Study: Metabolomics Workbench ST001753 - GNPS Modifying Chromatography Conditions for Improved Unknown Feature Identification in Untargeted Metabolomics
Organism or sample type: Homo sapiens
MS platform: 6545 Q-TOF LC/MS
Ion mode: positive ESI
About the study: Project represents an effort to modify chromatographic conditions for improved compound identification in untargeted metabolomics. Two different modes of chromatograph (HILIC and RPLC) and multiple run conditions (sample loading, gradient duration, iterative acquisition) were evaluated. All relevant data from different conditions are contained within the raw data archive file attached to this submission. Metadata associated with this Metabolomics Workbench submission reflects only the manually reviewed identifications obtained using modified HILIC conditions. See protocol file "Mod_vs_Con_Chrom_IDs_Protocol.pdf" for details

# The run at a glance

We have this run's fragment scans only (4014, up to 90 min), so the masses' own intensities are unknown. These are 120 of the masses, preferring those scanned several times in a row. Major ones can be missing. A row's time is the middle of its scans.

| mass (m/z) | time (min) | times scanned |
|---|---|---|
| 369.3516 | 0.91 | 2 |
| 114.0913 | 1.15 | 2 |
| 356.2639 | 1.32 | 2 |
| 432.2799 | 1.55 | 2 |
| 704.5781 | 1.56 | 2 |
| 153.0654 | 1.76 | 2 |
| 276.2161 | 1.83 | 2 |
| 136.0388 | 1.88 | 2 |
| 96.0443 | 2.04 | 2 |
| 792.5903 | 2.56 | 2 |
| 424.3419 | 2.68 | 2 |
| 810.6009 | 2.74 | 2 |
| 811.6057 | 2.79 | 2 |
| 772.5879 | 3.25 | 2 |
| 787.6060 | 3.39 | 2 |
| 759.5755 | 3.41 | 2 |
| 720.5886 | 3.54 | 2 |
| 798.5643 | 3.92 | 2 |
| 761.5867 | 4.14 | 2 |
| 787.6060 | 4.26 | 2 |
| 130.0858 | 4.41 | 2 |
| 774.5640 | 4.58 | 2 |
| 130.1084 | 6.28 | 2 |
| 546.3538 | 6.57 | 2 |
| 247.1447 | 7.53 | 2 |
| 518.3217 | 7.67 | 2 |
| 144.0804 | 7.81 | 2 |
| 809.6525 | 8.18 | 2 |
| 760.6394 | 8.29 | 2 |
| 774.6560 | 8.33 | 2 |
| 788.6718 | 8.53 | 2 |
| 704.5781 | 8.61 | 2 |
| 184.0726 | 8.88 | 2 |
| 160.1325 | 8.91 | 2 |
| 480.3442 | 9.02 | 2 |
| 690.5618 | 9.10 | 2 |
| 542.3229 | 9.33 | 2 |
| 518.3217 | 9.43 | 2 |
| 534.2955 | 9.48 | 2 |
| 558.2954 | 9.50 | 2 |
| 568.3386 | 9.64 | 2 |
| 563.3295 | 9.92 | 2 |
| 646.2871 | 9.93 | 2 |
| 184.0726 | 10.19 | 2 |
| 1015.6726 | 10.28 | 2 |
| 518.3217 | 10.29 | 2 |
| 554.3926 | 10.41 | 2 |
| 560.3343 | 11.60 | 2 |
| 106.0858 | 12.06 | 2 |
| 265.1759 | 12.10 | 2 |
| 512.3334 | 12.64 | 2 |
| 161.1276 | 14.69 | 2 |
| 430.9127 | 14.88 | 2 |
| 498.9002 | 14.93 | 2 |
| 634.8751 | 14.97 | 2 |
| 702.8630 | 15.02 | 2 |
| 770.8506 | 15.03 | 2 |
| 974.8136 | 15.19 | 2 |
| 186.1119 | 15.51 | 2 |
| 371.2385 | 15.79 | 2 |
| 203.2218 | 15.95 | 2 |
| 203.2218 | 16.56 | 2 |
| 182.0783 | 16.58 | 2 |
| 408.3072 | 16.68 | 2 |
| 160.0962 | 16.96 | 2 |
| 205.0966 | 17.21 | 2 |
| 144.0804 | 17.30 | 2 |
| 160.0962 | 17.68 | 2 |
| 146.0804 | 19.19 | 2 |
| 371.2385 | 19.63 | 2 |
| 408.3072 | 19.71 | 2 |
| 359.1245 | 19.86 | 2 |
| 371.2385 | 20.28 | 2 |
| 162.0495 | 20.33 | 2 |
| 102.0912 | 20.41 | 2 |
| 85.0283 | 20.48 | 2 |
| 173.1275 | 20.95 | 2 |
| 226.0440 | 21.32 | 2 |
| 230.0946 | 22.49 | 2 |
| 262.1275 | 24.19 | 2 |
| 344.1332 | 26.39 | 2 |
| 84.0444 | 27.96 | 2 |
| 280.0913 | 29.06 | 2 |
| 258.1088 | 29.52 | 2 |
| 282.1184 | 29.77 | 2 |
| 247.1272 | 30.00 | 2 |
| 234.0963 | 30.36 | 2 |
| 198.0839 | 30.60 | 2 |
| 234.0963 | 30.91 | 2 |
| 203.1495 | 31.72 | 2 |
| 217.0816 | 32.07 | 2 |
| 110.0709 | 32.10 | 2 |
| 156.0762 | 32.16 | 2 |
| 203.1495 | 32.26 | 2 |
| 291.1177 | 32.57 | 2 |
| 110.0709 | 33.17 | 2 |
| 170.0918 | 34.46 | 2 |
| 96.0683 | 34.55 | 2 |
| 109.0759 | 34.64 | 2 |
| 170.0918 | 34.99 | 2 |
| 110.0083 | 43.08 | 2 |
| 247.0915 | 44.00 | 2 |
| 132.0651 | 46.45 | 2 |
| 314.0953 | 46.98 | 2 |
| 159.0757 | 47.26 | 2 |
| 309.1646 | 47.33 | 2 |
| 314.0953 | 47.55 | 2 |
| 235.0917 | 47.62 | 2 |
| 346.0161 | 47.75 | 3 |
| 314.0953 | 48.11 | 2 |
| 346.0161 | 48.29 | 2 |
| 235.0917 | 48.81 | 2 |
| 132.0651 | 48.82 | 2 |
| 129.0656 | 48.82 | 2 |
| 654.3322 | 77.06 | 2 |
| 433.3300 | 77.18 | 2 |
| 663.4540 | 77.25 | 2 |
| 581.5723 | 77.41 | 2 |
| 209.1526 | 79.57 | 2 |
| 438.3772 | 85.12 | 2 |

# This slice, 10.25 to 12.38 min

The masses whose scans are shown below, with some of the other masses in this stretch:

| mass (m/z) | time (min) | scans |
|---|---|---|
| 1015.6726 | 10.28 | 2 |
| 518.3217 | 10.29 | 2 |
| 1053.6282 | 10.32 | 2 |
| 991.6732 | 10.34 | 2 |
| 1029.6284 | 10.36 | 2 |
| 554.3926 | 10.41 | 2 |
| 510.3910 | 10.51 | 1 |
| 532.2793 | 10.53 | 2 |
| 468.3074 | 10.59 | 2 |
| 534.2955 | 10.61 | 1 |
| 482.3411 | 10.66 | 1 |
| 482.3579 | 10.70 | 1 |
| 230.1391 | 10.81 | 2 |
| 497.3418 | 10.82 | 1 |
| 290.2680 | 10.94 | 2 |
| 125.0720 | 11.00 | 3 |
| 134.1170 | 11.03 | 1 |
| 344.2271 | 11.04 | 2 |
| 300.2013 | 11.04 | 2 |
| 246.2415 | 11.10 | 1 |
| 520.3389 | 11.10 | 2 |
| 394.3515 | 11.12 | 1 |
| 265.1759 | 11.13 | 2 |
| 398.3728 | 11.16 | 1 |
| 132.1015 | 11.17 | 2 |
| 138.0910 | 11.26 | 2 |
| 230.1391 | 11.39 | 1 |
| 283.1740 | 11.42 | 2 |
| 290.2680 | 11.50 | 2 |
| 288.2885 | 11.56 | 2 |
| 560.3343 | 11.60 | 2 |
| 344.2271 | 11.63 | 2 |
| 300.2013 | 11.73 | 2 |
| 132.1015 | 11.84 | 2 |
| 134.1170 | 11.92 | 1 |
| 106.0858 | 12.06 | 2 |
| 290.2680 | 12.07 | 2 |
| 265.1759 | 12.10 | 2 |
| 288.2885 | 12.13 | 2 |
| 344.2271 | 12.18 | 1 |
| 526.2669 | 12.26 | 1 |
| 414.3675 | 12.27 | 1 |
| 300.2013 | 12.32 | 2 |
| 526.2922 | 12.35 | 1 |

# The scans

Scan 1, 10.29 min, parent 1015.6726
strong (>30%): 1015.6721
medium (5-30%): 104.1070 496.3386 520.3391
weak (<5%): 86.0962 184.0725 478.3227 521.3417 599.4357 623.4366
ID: Small ions: 104.1070 C5H14NO+, 86.0962 C5H12N+. Often a marker: 104.1070 (choline); isomers are possible. No formula scored well. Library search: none.

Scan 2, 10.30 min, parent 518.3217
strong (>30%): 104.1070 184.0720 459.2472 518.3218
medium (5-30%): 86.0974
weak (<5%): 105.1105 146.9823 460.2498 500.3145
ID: C24H50NO7P, seen as [M+Na]+: LPC 16:0.
Peak formulas, by exact mass:
  104.1070 C5H14NO+
  146.9823 C2H5NaO4P+
  459.2472 C21H41NaO7P+ loss of C3H9N
  518.3218 C24H50NNaO7P+ precursor

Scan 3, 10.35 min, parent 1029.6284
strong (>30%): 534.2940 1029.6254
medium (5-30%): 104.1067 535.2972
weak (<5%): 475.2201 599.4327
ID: Elutes with scan 2, and together they fit one molecule, C24H50NO7P, as [M+Na]+ there and [2M+K]+ here. So this ion is probably C48H100KN2O14P2+.

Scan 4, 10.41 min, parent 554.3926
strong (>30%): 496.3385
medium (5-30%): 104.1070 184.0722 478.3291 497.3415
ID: Best ion formula, uncertain: C26H57N3O7P+. (p = 0.72).
Peak formulas, by exact mass:
  104.1070 C5H14NO+
  478.3291 C24H49NO6P+ loss of C2H8N2O
  496.3385 C24H51NO7P+ loss of C2H6N2

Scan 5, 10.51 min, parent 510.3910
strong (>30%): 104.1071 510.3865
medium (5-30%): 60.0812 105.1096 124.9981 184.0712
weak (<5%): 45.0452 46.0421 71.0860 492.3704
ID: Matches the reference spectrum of LPC O-18:0: C26H56NO6P, ion [M+H]+.
Peak formulas, by exact mass:
  60.0812 C3H10N+
  71.0860 C5H11+
  104.1071 C5H14NO+
  510.3865 C26H57NO6P+ precursor

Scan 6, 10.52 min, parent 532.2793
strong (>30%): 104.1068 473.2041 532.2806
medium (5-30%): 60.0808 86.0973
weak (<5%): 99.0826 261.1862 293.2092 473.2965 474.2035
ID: Losses from the precursor: C3H9N to 473.2041. Small ions: 104.1068 C5H14NO+, 86.0973 C5H12N+, 60.0808 C3H10N+. Often a marker: 104.1068 (choline); isomers are possible. Tentative formulas, best first: C31H38N3O5+ 0.16. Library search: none.

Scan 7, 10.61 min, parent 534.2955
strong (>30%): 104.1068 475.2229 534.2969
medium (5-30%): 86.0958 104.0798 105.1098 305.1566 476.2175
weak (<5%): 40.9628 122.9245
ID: Probably LPC 16:0, C24H50NO7P, as [M+K]+. (p = 0.80).
Peak formulas, by exact mass:
  86.0958 C5H12N+
  104.1068 C5H14NO+
  475.2229 C21H41KO7P+ loss of C3H9N
  476.2175 C20H40KNO7P+ loss of C4H10
  534.2969 C24H50KNO7P+ precursor

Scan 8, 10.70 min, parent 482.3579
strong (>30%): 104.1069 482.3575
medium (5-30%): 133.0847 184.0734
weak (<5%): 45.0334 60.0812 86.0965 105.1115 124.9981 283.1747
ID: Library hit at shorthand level: LPC O-16:0 | C24H52NO6P | [M+H]+. The spectrum does not separate it from PC O-16:0.
Peak formulas, by exact mass:
  60.0812 C3H10N+
  86.0965 C5H12N+
  104.1069 C5H14NO+
  184.0734 C5H15NO4P+
  482.3575 C24H53NO6P+ precursor

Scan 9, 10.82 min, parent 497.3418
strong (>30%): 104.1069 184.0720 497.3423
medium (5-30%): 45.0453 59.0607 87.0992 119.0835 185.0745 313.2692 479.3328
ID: Ion formula C24H51NO7P+; adduct and structure open. The selected precursor is its M+1 isotope peak. (p = 0.93)

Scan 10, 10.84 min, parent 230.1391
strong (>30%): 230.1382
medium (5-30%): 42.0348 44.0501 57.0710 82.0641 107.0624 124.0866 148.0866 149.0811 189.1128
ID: Best ion formula, uncertain: C12H16N5+. (p = 0.67).
Peak formulas, by exact mass:
  42.0348 C2H4N+ loss of C10H12N4
  44.0501 C2H6N+ loss of C10H10N4
  82.0641 C5H8N+ loss of C7H8N4
  124.0866 C6H10N3+ loss of C6H6N2
  148.0866 C8H10N3+ loss of C4H6N2
  149.0811 C7H9N4+ loss of C5H7N
  189.1128 C10H13N4+ loss of C2H3N
  230.1382 C12H16N5+ precursor

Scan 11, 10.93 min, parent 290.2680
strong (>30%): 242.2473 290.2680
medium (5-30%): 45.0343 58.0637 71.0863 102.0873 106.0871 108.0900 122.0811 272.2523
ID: Best ion formula, uncertain: C16H36NO3+. (p = 0.84).
Peak formulas, by exact mass:
  45.0343 C2H5O+
  71.0863 C5H11+
  106.0871 C4H12NO2+ loss of C12H24O
  122.0811 C4H12NO3+ loss of C12H24
  242.2473 C15H32NO+ loss of CH4O2
  290.2680 C16H36NO3+ precursor

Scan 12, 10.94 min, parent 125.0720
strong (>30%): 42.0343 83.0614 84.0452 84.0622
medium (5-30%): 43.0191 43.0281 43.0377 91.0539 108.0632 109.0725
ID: Losses from the precursor: C2H2O to 83.0614. Small ions: 84.0452 C4H6NO+, 42.0343 C2H4N+. Often a marker: 84.0452 (glutamate or glutamine fragment); isomers are possible. No formula scored well. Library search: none.

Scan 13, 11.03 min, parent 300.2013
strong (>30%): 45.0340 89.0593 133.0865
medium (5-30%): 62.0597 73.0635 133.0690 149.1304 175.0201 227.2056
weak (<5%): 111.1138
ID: [M+NH4]+ of C12H26O7, probably Hexaethylene glycol, OCCOCCOCCOCCOCCOCCO. (p = 0.88).
Peak formulas, by exact mass:
  45.0340 C2H5O+
  89.0593 C4H9O2+ from *CCOCCO
  133.0865 C6H13O3+ from *CCOCCOCCO
Chance of each structure for C12H26O7 [M+NH4]+:
  0.88 Hexaethylene glycol, OCCOCCOCCOCCOCCOCCO
  0.12 other

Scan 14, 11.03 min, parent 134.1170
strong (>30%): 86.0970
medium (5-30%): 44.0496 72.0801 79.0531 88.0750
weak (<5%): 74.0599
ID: Likely formula C6H15NO2 ([M+H]+, ion C6H16NO2+). (p = 0.92).
Peak formulas, by exact mass:
  44.0496 C2H6N+ loss of C4H10O2
  72.0801 C4H10N+ loss of C2H6O2
  86.0970 C5H12N+ loss of CH4O2
  88.0750 C4H10NO+ loss of C2H6O

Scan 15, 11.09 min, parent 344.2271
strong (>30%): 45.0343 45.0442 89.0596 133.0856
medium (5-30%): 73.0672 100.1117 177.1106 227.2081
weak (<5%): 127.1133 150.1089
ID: Small ions: 100.1117 C6H14N+, 89.0596 C4H9O2+, 45.0343 C2H5O+. Often a marker: 89.0596 (polyethylene glycol unit); isomers are possible. No formula scored well. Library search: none.

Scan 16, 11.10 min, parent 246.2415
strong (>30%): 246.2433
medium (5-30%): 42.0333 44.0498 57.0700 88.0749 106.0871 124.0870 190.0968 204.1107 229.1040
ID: Small ions: 88.0749 C4H10NO+, 57.0700 C4H9+, 44.0498 C2H6N+, 42.0333 C2H4N+. No formula scored well. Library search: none.

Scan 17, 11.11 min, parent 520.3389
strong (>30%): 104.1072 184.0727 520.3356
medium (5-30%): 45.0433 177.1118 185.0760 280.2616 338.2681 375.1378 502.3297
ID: Tentative: LPC 18:2 (C26H50NO7P, [M+H]+).
Peak formulas, by exact mass:
  104.1072 C5H14NO+
  184.0727 C5H15NO4P+
  502.3297 C26H49NO6P+ loss of H2O
  520.3356 C26H51NO7P+ precursor

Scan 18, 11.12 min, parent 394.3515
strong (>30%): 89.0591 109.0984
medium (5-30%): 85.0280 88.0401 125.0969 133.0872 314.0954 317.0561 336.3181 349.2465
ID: Best ion formula, uncertain: C21H48NO5+. The call may need more than this one scan. (p = 0.64).
Peak formulas, by exact mass:
  85.0280 C4H5O2+
  125.0969 C8H13O+

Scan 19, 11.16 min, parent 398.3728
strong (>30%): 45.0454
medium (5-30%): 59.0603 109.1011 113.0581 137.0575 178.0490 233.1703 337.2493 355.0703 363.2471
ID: Small ions: 109.1011 C8H13+, 59.0603 C2H7N2+. Tentative formulas, best first: C23H48N3O2+ 0.20. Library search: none.

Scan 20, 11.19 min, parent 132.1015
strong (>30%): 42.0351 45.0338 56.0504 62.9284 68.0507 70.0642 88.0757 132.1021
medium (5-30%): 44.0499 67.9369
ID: Best ion formula, uncertain: C6H14NO2+. The call may need more than this one scan. (p = 0.81).
Peak formulas, by exact mass:
  44.0499 C2H6N+ loss of C4H8O2
  45.0338 C2H5O+ loss of C4H9NO
  70.0642 C4H8N+ loss of C2H6O2
  88.0757 C4H10NO+ loss of C2H4O
  132.1021 C6H14NO2+ precursor
Chance of each structure for C6H13NO2 [M+H]+:
  0.42 4-(2-Hydroxyethyl)morpholine, OCCN1CCOCC1
  0.58 other

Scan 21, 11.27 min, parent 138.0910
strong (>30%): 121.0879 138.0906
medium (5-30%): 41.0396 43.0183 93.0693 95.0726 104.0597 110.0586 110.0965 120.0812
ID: Likely formula C8H11NO ([M+H]+, ion C8H12NO+). (p = 0.73).
Peak formulas, by exact mass:
  43.0183 C2H3O+ loss of C6H9N
  93.0693 C7H9+ loss of CH3NO
  110.0965 C7H12N+ loss of CO
  120.0812 C8H10N+ loss of H2O
  121.0879 C8H11N+•
  138.0906 C8H12NO+ precursor
Chance of each structure:
  0.25 2,4,6-Trimethylpyridine 1-oxide, Cc1cc(C)[n+]([O-])c(C)c1 as [M+H]+
  0.13 1-hydroxy-2,4,5-trimethylpyridin-1-ium, Cc1cc(C)[n+](O)cc1C as [M]+
  0.09 1-hydroxy-2,3,6-trimethylpyridin-1-ium, Cc1ccc(C)[n+](O)c1C as [M]+
  0.07 1-hydroxy-2,3,4-trimethylpyridin-1-ium, Cc1cc[n+](O)c(C)c1C as [M]+
  0.04 2,3,5-trimethyl-1-oxidopyridin-1-ium, Cc1cc(C)c(C)[n+]([O-])c1 as [M+H]+
  0.42 other

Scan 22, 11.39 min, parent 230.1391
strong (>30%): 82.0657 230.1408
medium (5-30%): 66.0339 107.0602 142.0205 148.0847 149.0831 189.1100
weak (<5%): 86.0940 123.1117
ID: Best ion formula, uncertain: C12H16N5+. The call may need more than this one scan.

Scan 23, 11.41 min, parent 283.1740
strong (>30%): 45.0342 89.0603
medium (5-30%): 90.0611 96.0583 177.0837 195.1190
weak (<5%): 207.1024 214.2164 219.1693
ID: Tentatively Hexaethylene glycol, OCCOCCOCCOCCOCCOCCO (C12H26O7, [M+H]+). The call may need more than this one scan. (p = 0.63).
Peak formulas, by exact mass:
  45.0342 C2H5O+
  89.0603 C4H9O2+ loss of C8H18O5
Chance of each structure for C12H26O7 [M+H]+:
  0.63 Hexaethylene glycol, OCCOCCOCCOCCOCCOCCO
  0.37 other

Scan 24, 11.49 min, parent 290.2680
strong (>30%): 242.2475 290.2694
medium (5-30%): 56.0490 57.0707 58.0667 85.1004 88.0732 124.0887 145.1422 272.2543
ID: Best ion formula, uncertain: C16H36NO3+. (p = 0.83).
Peak formulas, by exact mass:
  56.0490 C3H6N+
  57.0707 C4H9+
  85.1004 C6H13+
  242.2475 C15H32NO+ loss of CH4O2
  290.2694 C16H36NO3+ precursor

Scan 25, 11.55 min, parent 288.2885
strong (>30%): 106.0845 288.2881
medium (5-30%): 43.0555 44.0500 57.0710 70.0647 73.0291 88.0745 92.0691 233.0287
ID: Ion formula C17H38NO2+; adduct and structure open. A better scan would help confirm this.

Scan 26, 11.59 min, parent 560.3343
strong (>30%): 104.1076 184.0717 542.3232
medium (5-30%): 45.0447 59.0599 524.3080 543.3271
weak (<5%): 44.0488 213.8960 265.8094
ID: Probably LPC 20:4;O, C28H50NO8P, as [M+H]+. (p = 0.79).
Peak formulas, by exact mass:
  44.0488 C2H6N+
  104.1076 C5H14NO+
  542.3232 C28H49NO7P+ loss of H2O

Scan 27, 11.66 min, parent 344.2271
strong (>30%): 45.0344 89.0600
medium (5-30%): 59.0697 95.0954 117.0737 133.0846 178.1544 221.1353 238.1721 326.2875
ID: C14H30O8, seen as [M+NH4]+; assigned to heptaethylene glycol, OCCOCCOCCOCCOCCOCCOCCO. (p = 0.91). Likely class: Organooxygen compounds. A better scan would help confirm this.
Peak formulas, by exact mass:
  45.0344 C2H5O+
  89.0600 C4H9O2+ from *CCOCCO
Chance of each structure for C14H30O8 [M+NH4]+:
  0.91 heptaethylene glycol, OCCOCCOCCOCCOCCOCCOCCO
  0.09 other

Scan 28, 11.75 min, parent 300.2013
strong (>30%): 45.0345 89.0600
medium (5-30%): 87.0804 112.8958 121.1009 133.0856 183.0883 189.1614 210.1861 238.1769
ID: Ion formula C12H30NO7+; adduct and structure open. (p = 0.91).
Peak formulas, by exact mass:
  87.0804 C5H11O+
  89.0600 C4H9O2+
  121.1009 C9H13+
  133.0856 C6H13O3+

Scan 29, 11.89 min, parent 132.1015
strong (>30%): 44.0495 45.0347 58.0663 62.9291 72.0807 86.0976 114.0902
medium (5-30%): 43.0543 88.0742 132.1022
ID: Ion formula C6H14NO2+; adduct and structure open. A better scan would help confirm this.

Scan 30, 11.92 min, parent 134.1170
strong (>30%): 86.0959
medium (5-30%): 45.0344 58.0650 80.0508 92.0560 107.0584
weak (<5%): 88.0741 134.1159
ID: Likely formula C6H15NO2 ([M+H]+, ion C6H16NO2+). (p = 0.87).
Peak formulas, by exact mass:
  45.0344 C2H5O+ loss of C4H11NO
  58.0650 C3H8N+ loss of C3H8O2
  86.0959 C5H12N+ loss of CH4O2
  134.1159 C6H16NO2+ precursor

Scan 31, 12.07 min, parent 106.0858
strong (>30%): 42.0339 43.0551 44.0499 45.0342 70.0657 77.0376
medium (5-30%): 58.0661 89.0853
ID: Ion formula C4H12NO2+; adduct and structure open. (p = 0.98).
Peak formulas, by exact mass:
  42.0339 C2H4N+
  43.0551 C3H7+ loss of CH5NO2
  44.0499 C2H6N+ loss of C2H6O2
  45.0342 C2H5O+ loss of C2H7NO
  70.0657 C4H8N+ loss of 2 H2O

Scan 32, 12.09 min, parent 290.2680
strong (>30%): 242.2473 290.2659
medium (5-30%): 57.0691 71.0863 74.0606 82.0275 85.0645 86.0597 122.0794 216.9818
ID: Tentative formulas, best first: C16H36NO3+ 0.52. If C16H36NO3+: assigned product ions: 242.2473 C15H32NO+, 86.0597 C4H8NO+, 85.0645 C5H9O+, 74.0606 C3H8NO+, 71.0863 C5H11+, 57.0691 C4H9+. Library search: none.

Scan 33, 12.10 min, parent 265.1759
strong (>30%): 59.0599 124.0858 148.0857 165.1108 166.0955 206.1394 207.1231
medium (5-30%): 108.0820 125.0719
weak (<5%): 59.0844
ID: Small ions: 59.0599 C2H7N2+. Tentative formulas, best first: C12H21N6O+ 0.20. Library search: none.

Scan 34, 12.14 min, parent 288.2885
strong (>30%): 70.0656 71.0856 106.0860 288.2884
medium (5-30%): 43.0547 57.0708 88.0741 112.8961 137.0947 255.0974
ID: Ion formula C17H38NO2+; adduct and structure open. (p = 0.94).
Peak formulas, by exact mass:
  43.0547 C3H7+
  57.0708 C4H9+
  70.0656 C4H8N+
  71.0856 C5H11+
  106.0860 C4H12NO2+ loss of C13H26
  288.2884 C17H38NO2+ precursor
Chance of each structure for C17H34O2 [M+NH4]+:
  0.23 Methyl hexadecanoate, CCCCCCCCCCCCCCCC(=O)OC
  0.07 FA 17:0, CCCCCCCCCCCCCCCCC(=O)O
  0.70 other

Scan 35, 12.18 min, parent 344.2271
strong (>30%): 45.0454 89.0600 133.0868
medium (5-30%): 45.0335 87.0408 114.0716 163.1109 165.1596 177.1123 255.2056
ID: Small ions: 89.0600 C4H9O2+, 45.0335 C2H5O+. Often a marker: 89.0600 (polyethylene glycol unit); isomers are possible. No formula scored well. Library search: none.

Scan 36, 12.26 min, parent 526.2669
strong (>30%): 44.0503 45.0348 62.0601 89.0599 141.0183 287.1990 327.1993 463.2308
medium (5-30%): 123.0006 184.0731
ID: Small ions: 89.0599 C4H9O2+, 62.0601 C2H8NO+, 44.0503 C2H6N+. Often a marker: 89.0599 (polyethylene glycol unit); isomers are possible. No formula scored well. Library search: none.

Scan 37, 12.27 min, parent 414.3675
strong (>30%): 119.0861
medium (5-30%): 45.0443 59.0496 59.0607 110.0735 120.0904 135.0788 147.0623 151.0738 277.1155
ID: Small ions: 119.0861 C9H11+, 59.0607 C2H7N2+, 59.0496 C3H7O+. Tentative formulas, best first: C23H48N3O3+ 0.12. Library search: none.

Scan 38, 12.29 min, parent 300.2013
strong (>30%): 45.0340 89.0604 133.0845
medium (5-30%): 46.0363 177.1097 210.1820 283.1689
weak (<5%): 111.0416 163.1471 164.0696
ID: [M+NH4]+ of C12H26O7, probably Hexaethylene glycol, OCCOCCOCCOCCOCCOCCO. (p = 0.90).
Peak formulas, by exact mass:
  45.0340 C2H5O+
  89.0604 C4H9O2+ from *CCOCCO
Chance of each structure for C12H26O7 [M+NH4]+:
  0.90 Hexaethylene glycol, OCCOCCOCCOCCOCCOCCO
  0.10 other

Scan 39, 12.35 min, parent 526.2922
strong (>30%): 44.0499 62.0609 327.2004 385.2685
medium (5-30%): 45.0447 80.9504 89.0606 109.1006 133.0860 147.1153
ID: Small ions: 133.0860 C6H13O3+, 109.1006 C8H13+, 89.0606 C4H9O2+, 62.0609 C2H8NO+, 44.0499 C2H6N+. Often a marker: 133.0860 (polyethylene glycol unit), 89.0606 (polyethylene glycol unit); isomers are possible. No formula scored well. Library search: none.

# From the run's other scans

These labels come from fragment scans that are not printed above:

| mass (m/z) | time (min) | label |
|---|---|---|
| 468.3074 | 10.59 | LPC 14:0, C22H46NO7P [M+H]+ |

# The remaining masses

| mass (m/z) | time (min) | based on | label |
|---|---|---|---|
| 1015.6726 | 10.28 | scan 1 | unassigned |
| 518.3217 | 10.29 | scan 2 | putatively LPC 16:0, C24H50NO7P [M+Na]+ |
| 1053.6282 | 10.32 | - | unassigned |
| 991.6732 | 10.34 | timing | probably [2M+H]+ of the molecule that gives 518.3217 (putatively LPC 16:0) |
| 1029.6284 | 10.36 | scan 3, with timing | probably [2M+K]+ of the molecule that gives 518.3217 (putatively LPC 16:0) |
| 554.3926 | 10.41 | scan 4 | tentatively C26H57N3O7P+ |
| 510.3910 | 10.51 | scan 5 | putatively LPC O-18:0, C26H56NO6P [M+H]+ |
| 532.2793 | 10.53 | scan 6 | unassigned |
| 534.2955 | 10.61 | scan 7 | likely LPC 16:0, C24H50NO7P [M+K]+ |
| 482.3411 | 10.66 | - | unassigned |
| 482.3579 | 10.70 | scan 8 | putatively LPC O-16:0 or an isomer, C24H52NO6P [M+H]+ |
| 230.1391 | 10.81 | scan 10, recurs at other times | tentatively C12H16N5+ (perhaps background, or a peak's tail) |
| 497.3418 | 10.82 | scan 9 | perhaps an isotope peak of C24H51NO7P+ |
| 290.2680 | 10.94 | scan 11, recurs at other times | tentatively C16H36NO3+ (perhaps background, or a peak's tail) |
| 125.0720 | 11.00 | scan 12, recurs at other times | unassigned (perhaps background, or a peak's tail) |
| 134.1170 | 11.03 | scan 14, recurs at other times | probably C6H15NO2 [M+H]+ (perhaps background, or a peak's tail) |
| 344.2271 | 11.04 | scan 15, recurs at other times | unassigned (perhaps background, or a peak's tail) |
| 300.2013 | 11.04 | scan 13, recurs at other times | likely Hexaethylene glycol, C12H26O7 [M+NH4]+, usually a lab contaminant (perhaps background, or a peak's tail) |
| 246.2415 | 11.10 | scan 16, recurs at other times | unassigned (perhaps background, or a peak's tail) |
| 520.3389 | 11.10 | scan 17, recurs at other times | tentatively LPC 18:2 or an isomer, C26H50NO7P [M+H]+ (perhaps background, or a peak's tail) |
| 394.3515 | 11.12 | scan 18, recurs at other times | tentatively C21H48NO5+ (perhaps background, or a peak's tail) |
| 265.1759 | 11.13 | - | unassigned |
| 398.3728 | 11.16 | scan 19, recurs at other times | unassigned (perhaps background, or a peak's tail) |
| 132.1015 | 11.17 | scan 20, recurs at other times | tentatively C6H14NO2+ (perhaps background, or a peak's tail) |
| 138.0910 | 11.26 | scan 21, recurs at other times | probably C8H11NO [M+H]+ (perhaps background, or a peak's tail) |
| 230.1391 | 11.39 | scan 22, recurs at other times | tentatively C12H16N5+ (perhaps background, or a peak's tail) |
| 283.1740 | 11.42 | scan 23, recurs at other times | tentatively Hexaethylene glycol, C12H26O7 [M+H]+, usually a lab contaminant (perhaps background, or a peak's tail) |
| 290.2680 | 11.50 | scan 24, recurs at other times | tentatively C16H36NO3+ (perhaps background, or a peak's tail) |
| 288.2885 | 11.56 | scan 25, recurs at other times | probably C17H38NO2+ (perhaps background, or a peak's tail) |
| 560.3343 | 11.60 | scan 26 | likely LPC 20:4;O, C28H50NO8P [M+H]+ |
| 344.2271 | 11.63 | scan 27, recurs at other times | likely heptaethylene glycol, C14H30O8 [M+NH4]+, usually a lab contaminant (perhaps background, or a peak's tail) |
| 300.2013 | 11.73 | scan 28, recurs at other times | C12H30NO7+ (perhaps background, or a peak's tail) |
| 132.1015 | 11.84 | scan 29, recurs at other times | probably C6H14NO2+ (perhaps background, or a peak's tail) |
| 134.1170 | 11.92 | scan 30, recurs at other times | probably C6H15NO2 [M+H]+ (perhaps background, or a peak's tail) |
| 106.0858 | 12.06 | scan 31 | C4H12NO2+ |
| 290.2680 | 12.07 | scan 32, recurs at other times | unassigned (perhaps background, or a peak's tail) |
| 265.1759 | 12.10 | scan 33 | unassigned |
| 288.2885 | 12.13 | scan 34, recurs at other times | C17H38NO2+ (perhaps background, or a peak's tail) |
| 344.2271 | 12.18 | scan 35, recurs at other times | unassigned (perhaps background, or a peak's tail) |
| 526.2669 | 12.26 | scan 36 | unassigned |
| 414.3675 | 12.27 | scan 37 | unassigned |
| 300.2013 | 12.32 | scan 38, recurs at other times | likely Hexaethylene glycol, C12H26O7 [M+NH4]+, usually a lab contaminant (perhaps background, or a peak's tail) |
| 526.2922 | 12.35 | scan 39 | unassigned |

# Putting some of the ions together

- At 10.29 min, 3 masses probably come from one molecule, putatively LPC 16:0 (C24H50NO7P): 518.3217 [M+Na]+, 991.6732 [2M+H]+ and 1029.6284 [2M+K]+.